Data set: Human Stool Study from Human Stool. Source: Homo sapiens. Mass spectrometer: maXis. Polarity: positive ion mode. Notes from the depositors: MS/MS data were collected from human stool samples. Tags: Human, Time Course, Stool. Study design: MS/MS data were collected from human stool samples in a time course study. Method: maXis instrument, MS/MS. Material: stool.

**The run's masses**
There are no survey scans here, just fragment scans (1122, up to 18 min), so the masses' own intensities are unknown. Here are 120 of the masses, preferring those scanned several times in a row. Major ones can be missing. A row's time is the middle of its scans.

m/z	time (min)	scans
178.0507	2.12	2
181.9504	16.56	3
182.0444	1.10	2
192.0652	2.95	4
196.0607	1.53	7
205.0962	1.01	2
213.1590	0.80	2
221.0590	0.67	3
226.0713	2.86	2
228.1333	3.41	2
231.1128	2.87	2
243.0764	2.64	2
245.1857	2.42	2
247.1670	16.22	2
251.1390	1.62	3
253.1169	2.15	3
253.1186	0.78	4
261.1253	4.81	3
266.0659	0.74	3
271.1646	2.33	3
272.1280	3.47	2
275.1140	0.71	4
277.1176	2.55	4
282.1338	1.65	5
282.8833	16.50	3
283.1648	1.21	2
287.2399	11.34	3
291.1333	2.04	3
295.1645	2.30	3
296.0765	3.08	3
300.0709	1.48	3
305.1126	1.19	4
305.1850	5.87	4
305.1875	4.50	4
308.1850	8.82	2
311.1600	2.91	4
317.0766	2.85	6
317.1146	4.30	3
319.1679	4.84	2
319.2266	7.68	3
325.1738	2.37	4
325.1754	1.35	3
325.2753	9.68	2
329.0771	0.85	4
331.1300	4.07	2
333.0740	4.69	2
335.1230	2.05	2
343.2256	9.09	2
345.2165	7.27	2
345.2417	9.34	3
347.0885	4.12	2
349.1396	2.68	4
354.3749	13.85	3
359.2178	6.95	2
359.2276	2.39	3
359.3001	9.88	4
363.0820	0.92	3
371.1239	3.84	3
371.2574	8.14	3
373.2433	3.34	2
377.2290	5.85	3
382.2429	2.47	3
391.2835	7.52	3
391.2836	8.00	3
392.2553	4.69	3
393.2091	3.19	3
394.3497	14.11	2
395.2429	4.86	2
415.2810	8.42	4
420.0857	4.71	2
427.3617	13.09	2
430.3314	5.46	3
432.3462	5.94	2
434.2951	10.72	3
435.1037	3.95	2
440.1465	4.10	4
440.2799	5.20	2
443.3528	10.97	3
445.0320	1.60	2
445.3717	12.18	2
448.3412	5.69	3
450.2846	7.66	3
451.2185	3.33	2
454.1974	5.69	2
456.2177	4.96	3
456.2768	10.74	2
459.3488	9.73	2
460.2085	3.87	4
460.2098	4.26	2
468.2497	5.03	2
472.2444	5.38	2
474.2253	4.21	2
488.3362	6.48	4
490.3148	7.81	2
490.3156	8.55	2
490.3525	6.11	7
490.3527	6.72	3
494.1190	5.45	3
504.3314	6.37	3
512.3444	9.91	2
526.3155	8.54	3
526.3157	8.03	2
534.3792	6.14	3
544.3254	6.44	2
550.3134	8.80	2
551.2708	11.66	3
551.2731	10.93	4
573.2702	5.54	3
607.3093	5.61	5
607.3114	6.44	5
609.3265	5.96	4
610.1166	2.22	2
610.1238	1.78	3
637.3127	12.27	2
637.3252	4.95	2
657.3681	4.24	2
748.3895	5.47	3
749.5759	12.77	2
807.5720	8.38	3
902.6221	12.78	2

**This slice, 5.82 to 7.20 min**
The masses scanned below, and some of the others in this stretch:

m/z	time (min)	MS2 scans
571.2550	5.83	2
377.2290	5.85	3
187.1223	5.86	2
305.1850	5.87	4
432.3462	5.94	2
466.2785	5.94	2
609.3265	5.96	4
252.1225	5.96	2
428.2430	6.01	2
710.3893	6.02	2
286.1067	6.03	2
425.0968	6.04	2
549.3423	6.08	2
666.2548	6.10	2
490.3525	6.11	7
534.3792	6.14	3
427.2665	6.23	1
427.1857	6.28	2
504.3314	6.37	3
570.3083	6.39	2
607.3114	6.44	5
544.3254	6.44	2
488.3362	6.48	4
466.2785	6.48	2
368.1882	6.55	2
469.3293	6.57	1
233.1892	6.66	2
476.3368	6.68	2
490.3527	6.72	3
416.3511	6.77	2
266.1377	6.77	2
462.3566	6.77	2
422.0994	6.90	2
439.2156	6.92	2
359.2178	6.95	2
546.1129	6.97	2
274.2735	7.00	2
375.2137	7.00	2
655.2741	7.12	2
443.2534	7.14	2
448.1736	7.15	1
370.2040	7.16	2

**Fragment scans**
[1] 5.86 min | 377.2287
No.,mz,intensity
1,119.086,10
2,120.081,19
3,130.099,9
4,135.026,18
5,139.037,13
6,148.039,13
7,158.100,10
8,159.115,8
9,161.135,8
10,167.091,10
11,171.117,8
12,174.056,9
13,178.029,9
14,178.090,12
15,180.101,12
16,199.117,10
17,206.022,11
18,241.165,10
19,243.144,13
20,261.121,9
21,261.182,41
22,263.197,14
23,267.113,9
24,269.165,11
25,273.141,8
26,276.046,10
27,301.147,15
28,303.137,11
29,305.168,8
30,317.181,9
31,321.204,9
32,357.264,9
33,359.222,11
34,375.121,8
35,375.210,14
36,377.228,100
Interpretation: Fragments with one fitting formula: 171.117 C13H15+, 120.081 C8H10N+. Often a marker: 120.081 (phenylalanine immonium); isomers are possible.

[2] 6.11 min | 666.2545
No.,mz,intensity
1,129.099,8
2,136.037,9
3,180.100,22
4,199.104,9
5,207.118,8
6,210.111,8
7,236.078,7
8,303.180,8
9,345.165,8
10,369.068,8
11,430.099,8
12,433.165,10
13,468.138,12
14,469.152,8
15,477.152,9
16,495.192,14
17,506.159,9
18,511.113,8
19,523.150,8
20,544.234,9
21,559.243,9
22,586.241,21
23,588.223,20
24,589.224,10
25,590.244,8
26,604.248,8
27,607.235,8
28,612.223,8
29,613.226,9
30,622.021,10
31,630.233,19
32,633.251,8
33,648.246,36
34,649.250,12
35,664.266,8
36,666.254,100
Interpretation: Losses from the precursor: H2O to 648.246, 2 H2O to 630.233, 3 H2O to 612.223.

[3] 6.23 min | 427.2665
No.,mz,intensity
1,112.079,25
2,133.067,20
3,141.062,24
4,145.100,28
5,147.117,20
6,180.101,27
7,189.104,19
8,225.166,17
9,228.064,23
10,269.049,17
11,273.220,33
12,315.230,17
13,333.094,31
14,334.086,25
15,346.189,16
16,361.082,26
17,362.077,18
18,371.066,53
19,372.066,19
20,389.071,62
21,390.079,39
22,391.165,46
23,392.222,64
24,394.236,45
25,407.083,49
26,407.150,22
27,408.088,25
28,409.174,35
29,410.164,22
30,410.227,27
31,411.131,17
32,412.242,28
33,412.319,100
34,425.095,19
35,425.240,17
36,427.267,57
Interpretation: Fragments with one fitting formula: 147.117 C11H15+.

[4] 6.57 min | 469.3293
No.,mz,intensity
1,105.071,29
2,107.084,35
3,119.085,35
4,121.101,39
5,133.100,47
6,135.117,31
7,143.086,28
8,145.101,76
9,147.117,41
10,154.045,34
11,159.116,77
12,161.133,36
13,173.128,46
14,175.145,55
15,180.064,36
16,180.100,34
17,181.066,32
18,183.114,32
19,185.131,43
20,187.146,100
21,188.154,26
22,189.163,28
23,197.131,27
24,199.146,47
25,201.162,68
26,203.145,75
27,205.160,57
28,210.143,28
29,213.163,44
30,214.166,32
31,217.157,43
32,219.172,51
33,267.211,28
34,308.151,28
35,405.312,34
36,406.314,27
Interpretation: Composition C30H45O4+; not identified further. Class: Prenol lipids.
Annotated peaks:
105.071 C8H9+
107.084 C8H11+
119.085 C9H11+
121.101 C9H13+
133.100 C10H13+
135.117 C10H15+
143.086 C11H11+
145.101 C11H13+
147.117 C11H15+
159.116 C12H15+
161.133 C12H17+
185.131 C14H17+
187.146 C14H19+
189.163 C14H21+
197.131 C15H17+
199.146 C15H19+
201.162 C15H21+
213.163 C16H21+
217.157 C15H21O+
219.172 C15H23O+
267.211 C20H27+
405.312 C29H41O+ (CH2O2 + H2O lost)

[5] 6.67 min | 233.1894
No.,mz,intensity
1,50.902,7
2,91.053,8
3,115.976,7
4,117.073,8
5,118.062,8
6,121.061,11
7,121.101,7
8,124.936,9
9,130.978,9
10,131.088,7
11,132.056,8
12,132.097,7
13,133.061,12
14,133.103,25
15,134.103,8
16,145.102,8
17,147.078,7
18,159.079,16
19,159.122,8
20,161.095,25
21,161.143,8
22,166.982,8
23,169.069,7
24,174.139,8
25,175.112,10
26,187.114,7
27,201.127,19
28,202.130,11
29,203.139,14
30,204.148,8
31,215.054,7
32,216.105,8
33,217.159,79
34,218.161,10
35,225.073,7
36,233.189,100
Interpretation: Ion formula probably C16H25O+.

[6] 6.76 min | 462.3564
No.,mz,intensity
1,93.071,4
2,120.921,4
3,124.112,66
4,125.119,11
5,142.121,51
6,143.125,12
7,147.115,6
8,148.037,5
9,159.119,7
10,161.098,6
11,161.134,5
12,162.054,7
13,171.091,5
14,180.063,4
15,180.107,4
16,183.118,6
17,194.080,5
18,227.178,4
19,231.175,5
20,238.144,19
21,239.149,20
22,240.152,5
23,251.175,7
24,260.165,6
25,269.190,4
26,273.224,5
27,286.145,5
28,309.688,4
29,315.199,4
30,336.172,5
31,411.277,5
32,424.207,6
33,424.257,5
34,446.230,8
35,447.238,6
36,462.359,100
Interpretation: Formula candidates: C28H48NO4+, score 0.70. Top candidate: [M+H]+ of C28H47NO4. Assuming C28H48NO4+: fragments: 260.165 C16H22NO2+, 238.144 C13H20NO3+, 231.175 C16H23O+, 227.178 C17H23+, 194.080 C10H12NO3+, 183.118 C14H15+, 162.054 C9H8NO2+, 148.037 C8H6NO2+, 147.115 C11H15+, 142.121 C8H16NO+, 124.112 C8H14N+, 93.071 C7H9+.

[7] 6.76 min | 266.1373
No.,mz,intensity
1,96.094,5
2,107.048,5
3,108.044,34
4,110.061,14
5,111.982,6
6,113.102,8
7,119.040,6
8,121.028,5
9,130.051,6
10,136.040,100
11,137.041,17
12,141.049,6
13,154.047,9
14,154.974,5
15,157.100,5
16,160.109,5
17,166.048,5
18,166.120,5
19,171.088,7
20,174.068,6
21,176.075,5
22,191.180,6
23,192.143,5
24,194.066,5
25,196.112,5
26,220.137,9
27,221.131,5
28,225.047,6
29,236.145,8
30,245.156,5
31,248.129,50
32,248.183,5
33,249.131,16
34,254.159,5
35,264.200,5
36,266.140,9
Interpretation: Composition C14H20NO4+; not identified further. Class: Benzene and substituted derivatives.
Annotated peaks:
107.048 C7H7O+
108.044 C6H6NO+
110.061 C6H8NO+
121.028 C7H5O2+
136.040 C7H6NO2+
157.100 C12H13+
166.048 C8H8NO3+
248.129 C14H18NO3+ (H2O lost)
266.140 C14H20NO4+ (precursor)

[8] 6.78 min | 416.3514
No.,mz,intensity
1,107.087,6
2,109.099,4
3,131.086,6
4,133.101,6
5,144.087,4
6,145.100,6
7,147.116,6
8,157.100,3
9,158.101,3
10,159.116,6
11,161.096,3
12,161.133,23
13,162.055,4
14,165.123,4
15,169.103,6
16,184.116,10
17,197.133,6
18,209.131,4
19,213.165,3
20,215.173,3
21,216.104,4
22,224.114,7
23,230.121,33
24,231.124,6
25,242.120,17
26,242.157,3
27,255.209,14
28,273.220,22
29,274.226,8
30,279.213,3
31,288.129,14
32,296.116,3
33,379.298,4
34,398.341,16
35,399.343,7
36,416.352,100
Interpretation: Composition C27H46NO2+; not identified further.

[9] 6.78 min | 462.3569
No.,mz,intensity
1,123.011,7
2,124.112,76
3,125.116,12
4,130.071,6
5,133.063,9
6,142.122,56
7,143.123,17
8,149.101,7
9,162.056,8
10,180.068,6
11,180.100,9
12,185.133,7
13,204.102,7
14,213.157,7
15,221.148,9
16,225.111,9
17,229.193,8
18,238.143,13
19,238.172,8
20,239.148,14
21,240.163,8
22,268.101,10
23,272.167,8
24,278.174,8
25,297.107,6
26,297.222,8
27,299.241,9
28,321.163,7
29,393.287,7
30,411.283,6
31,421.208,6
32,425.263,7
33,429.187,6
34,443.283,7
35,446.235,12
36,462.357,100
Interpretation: Ion formula probably C28H48NO4+.
Annotated peaks:
124.112 C8H14N+
142.122 C8H16NO+
185.133 C14H17+
204.102 C12H14NO2+
225.111 C12H17O4+
229.193 C17H25+
238.143 C13H20NO3+
278.174 C16H24NO3+
462.357 C28H48NO4+ (precursor)

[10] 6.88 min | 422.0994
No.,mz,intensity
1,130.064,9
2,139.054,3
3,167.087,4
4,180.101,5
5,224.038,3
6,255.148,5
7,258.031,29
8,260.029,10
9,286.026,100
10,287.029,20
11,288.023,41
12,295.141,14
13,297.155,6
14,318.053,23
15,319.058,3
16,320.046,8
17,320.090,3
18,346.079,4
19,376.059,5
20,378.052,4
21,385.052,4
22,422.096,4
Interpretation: [M+H]+ of C20H20ClNO7, probably O-Des[2-aminoethyl]-O-carboxymethyl dehydroamlodipine, CCOC(=O)c1c(COCC(=O)O)nc(C)c(C(=O)OC)c1-c1ccccc1Cl. Class: Benzene and substituted derivatives.
Possible structures for C20H20ClNO7 [M+H]+ (probability):
O-Des[2-aminoethyl]-O-carboxymethyl dehydroamlodipine, CCOC(=O)c1c(COCC(=O)O)nc(C)c(C(=O)OC)c1-c1ccccc1Cl: 0.85
none of these: 0.15
Annotated peaks:
130.064 C9H8N+
180.101 C10H14NO2+
258.031 C14H9ClNO2+
286.026 C15H9ClNO3+
318.053 C16H13ClNO4+
320.046 C19H11ClNO2+
376.059 C18H15ClNO6+ (C2H6O lost)
422.096 C20H21ClNO7+ (precursor)

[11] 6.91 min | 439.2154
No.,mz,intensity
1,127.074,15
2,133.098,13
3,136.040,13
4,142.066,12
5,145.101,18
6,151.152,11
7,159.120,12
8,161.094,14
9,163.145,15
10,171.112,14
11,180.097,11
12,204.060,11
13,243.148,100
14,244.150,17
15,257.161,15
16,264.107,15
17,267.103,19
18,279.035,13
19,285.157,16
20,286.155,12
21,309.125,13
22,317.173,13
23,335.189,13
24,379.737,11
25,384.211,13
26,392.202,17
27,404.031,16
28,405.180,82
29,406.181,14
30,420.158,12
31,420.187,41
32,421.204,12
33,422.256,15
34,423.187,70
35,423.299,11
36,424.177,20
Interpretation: Losses from the precursor: H2O to 421.204. Fragments with one fitting formula: 145.101 C11H13+, 142.066 C10H8N+.

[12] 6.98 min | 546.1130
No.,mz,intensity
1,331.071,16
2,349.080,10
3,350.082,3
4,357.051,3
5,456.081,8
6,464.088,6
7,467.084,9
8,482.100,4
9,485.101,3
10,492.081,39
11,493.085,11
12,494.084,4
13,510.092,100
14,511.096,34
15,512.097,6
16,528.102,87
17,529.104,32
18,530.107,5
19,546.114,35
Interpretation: C27H20N3O10+; most likely C27H19N3O10 as [M+H]+. No structure assigned.
Annotated peaks:
331.071 C19H11N2O4+
349.080 C19H13N2O5+
456.081 C24H14N3O7+ (C3H6O3 lost)
464.088 C26H14N3O6+
467.084 C26H15N2O7+ (CH5NO3 lost)
492.081 C27H14N3O7+ (3 H2O lost)
510.092 C27H16N3O8+ (2 H2O lost)
528.102 C27H18N3O9+ (H2O lost)
546.114 C27H20N3O10+ (precursor)

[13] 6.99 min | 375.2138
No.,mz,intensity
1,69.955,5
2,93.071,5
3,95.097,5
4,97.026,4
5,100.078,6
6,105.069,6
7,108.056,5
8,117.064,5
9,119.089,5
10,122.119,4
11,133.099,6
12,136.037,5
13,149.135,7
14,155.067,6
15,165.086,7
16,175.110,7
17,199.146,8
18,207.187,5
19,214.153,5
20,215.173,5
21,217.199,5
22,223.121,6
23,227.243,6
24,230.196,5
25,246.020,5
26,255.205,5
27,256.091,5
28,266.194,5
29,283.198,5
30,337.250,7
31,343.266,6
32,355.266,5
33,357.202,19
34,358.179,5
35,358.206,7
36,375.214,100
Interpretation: Ion formula probably C20H32NaO5+.

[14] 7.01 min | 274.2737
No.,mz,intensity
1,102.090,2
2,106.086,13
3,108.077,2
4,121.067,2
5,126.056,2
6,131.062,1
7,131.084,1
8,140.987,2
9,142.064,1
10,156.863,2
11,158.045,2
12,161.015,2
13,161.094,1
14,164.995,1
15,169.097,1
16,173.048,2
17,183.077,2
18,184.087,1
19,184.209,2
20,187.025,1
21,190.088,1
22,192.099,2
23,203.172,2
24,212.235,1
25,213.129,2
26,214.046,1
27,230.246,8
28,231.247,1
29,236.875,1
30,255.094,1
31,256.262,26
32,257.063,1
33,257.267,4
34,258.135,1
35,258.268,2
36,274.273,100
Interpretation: C16H36NO2+; most likely C16H35NO2 as [M+H]+. No structure assigned.
Possible structures (probability):
Palmitic acid, CCCCCCCCCCCCCCCC(=O)O as [M+NH4]+: 0.19
Lauryldiethanolamine, CCCCCCCCCCCCN(CCO)CCO as [M+H]+: 0.05
none of these: 0.76
Annotated peaks:
102.090 C5H12NO+
106.086 C4H12NO2+
212.235 C14H30N+ (C2H6O2 lost)
230.246 C14H32NO+ (C2H4O lost)
256.262 C16H34NO+ (H2O lost)
274.273 C16H36NO2+ (precursor)

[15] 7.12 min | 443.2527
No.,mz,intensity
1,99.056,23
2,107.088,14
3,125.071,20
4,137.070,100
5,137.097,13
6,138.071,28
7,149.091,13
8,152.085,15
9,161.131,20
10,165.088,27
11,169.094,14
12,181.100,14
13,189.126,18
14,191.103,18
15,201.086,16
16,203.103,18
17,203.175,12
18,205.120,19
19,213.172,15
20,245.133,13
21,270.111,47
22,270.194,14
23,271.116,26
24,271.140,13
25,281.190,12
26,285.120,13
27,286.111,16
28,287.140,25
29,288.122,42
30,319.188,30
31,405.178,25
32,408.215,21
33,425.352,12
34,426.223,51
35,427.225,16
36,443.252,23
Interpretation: Losses from the precursor: H2O + NH3 to 408.215. Fragments with one fitting formula: 149.091 C5H13N2O3+, 137.097 C9H13O+, 99.056 C4H7N2O+.

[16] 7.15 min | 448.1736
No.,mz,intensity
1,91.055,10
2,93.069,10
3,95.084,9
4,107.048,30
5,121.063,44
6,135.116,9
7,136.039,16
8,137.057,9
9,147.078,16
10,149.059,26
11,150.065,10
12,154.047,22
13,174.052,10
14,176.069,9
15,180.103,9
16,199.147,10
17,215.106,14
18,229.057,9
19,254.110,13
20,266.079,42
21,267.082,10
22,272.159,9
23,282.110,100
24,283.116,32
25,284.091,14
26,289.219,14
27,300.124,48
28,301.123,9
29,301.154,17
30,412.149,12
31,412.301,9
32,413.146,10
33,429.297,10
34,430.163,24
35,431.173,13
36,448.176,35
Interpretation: Composition C26H26NO6+; not identified further.
Annotated peaks:
91.055 C7H7+
93.069 C7H9+
95.084 C7H11+
107.048 C7H7O+
121.063 C8H9O+
135.116 C10H15+
136.039 C7H6NO2+
149.059 C9H9O2+
176.069 C10H10NO2+
180.103 C10H14NO2+
199.147 C15H19+
215.106 C14H15O2+
266.079 C16H12NO3+
282.110 C17H16NO3+
284.091 C16H14NO4+
300.124 C17H18NO4+
301.123 C21H17O2+
430.163 C26H24NO5+ (H2O lost)
448.176 C26H26NO6+ (precursor)

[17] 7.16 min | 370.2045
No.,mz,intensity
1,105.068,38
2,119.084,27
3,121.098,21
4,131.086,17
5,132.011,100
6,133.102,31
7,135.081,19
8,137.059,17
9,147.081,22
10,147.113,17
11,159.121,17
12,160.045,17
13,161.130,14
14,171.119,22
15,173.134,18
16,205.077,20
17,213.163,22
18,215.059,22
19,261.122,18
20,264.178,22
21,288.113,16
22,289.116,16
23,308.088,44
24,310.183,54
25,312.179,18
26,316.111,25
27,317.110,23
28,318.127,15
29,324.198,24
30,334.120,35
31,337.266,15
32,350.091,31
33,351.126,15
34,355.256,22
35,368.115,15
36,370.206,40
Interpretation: Ion formula probably C19H32NO4S+. This scan alone may not settle the call.
Annotated peaks:
105.068 C8H9+
119.084 C9H11+
131.086 C10H11+
132.011 C4H6NO2S+
133.102 C10H13+
135.081 C9H11O+
137.059 C8H9O2+
147.081 C10H11O+
159.121 C9H19S+
171.119 C10H19S+
213.163 C16H21+
264.178 C16H26NS+
310.183 C17H28NO2S+ (C2H4O2 lost)
324.198 C18H30NO2S+ (CH2O2 lost)
370.206 C19H32NO4S+ (precursor)

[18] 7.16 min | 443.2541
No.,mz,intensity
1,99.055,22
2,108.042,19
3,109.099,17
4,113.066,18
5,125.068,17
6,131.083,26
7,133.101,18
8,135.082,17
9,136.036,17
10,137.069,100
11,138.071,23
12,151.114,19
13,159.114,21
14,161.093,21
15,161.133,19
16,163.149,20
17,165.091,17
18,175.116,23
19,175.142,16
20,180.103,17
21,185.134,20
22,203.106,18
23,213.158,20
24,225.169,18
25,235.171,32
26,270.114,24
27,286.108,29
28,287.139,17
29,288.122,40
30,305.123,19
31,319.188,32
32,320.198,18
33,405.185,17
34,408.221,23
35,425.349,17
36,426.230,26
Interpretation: Losses from the precursor: NH3 to 426.230. Fragments with one fitting formula: 163.149 C12H19+, 161.133 C12H17+, 133.101 C10H13+.

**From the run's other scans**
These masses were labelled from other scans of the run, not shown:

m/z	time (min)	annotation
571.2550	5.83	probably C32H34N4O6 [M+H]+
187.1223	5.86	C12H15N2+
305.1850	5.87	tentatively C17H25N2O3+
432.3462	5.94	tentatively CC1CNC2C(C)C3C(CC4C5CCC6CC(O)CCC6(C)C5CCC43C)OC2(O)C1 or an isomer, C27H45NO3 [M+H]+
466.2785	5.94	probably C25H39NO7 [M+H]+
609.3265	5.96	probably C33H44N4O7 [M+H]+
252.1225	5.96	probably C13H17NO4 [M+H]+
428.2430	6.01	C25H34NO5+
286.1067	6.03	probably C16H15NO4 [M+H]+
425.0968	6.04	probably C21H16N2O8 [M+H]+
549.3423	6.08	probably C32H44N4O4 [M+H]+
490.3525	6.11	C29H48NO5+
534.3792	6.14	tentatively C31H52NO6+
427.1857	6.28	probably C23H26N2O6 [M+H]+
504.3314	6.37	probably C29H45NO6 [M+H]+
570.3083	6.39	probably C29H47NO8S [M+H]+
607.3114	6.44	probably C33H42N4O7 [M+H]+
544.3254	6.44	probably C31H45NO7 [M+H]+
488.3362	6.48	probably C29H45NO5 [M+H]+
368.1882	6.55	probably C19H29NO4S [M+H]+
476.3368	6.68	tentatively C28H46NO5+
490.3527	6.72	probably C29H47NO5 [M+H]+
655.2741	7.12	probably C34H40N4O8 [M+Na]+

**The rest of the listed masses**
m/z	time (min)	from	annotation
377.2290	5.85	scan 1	unlabelled
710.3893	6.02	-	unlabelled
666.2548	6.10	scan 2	unlabelled
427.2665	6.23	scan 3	unlabelled
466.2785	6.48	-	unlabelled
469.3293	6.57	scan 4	C30H45O4+
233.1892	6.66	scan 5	tentatively C16H25O+
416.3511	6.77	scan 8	probably C27H46NO2+
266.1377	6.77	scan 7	C14H20NO4+
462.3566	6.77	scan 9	tentatively C28H48NO4+
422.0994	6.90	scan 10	likely O-Des[2-aminoethyl]-O-carboxymethyl dehydroamlodipine, C20H20ClNO7 [M+H]+
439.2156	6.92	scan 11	unlabelled
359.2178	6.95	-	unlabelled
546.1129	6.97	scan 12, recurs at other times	probably C27H19N3O10 [M+H]+ (perhaps background, or a peak's tail)
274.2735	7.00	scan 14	probably C16H35NO2 [M+H]+
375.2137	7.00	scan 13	tentatively C20H32NaO5+
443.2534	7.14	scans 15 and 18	unlabelled
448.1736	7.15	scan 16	C26H26NO6+
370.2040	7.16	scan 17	tentatively C19H32NO4S+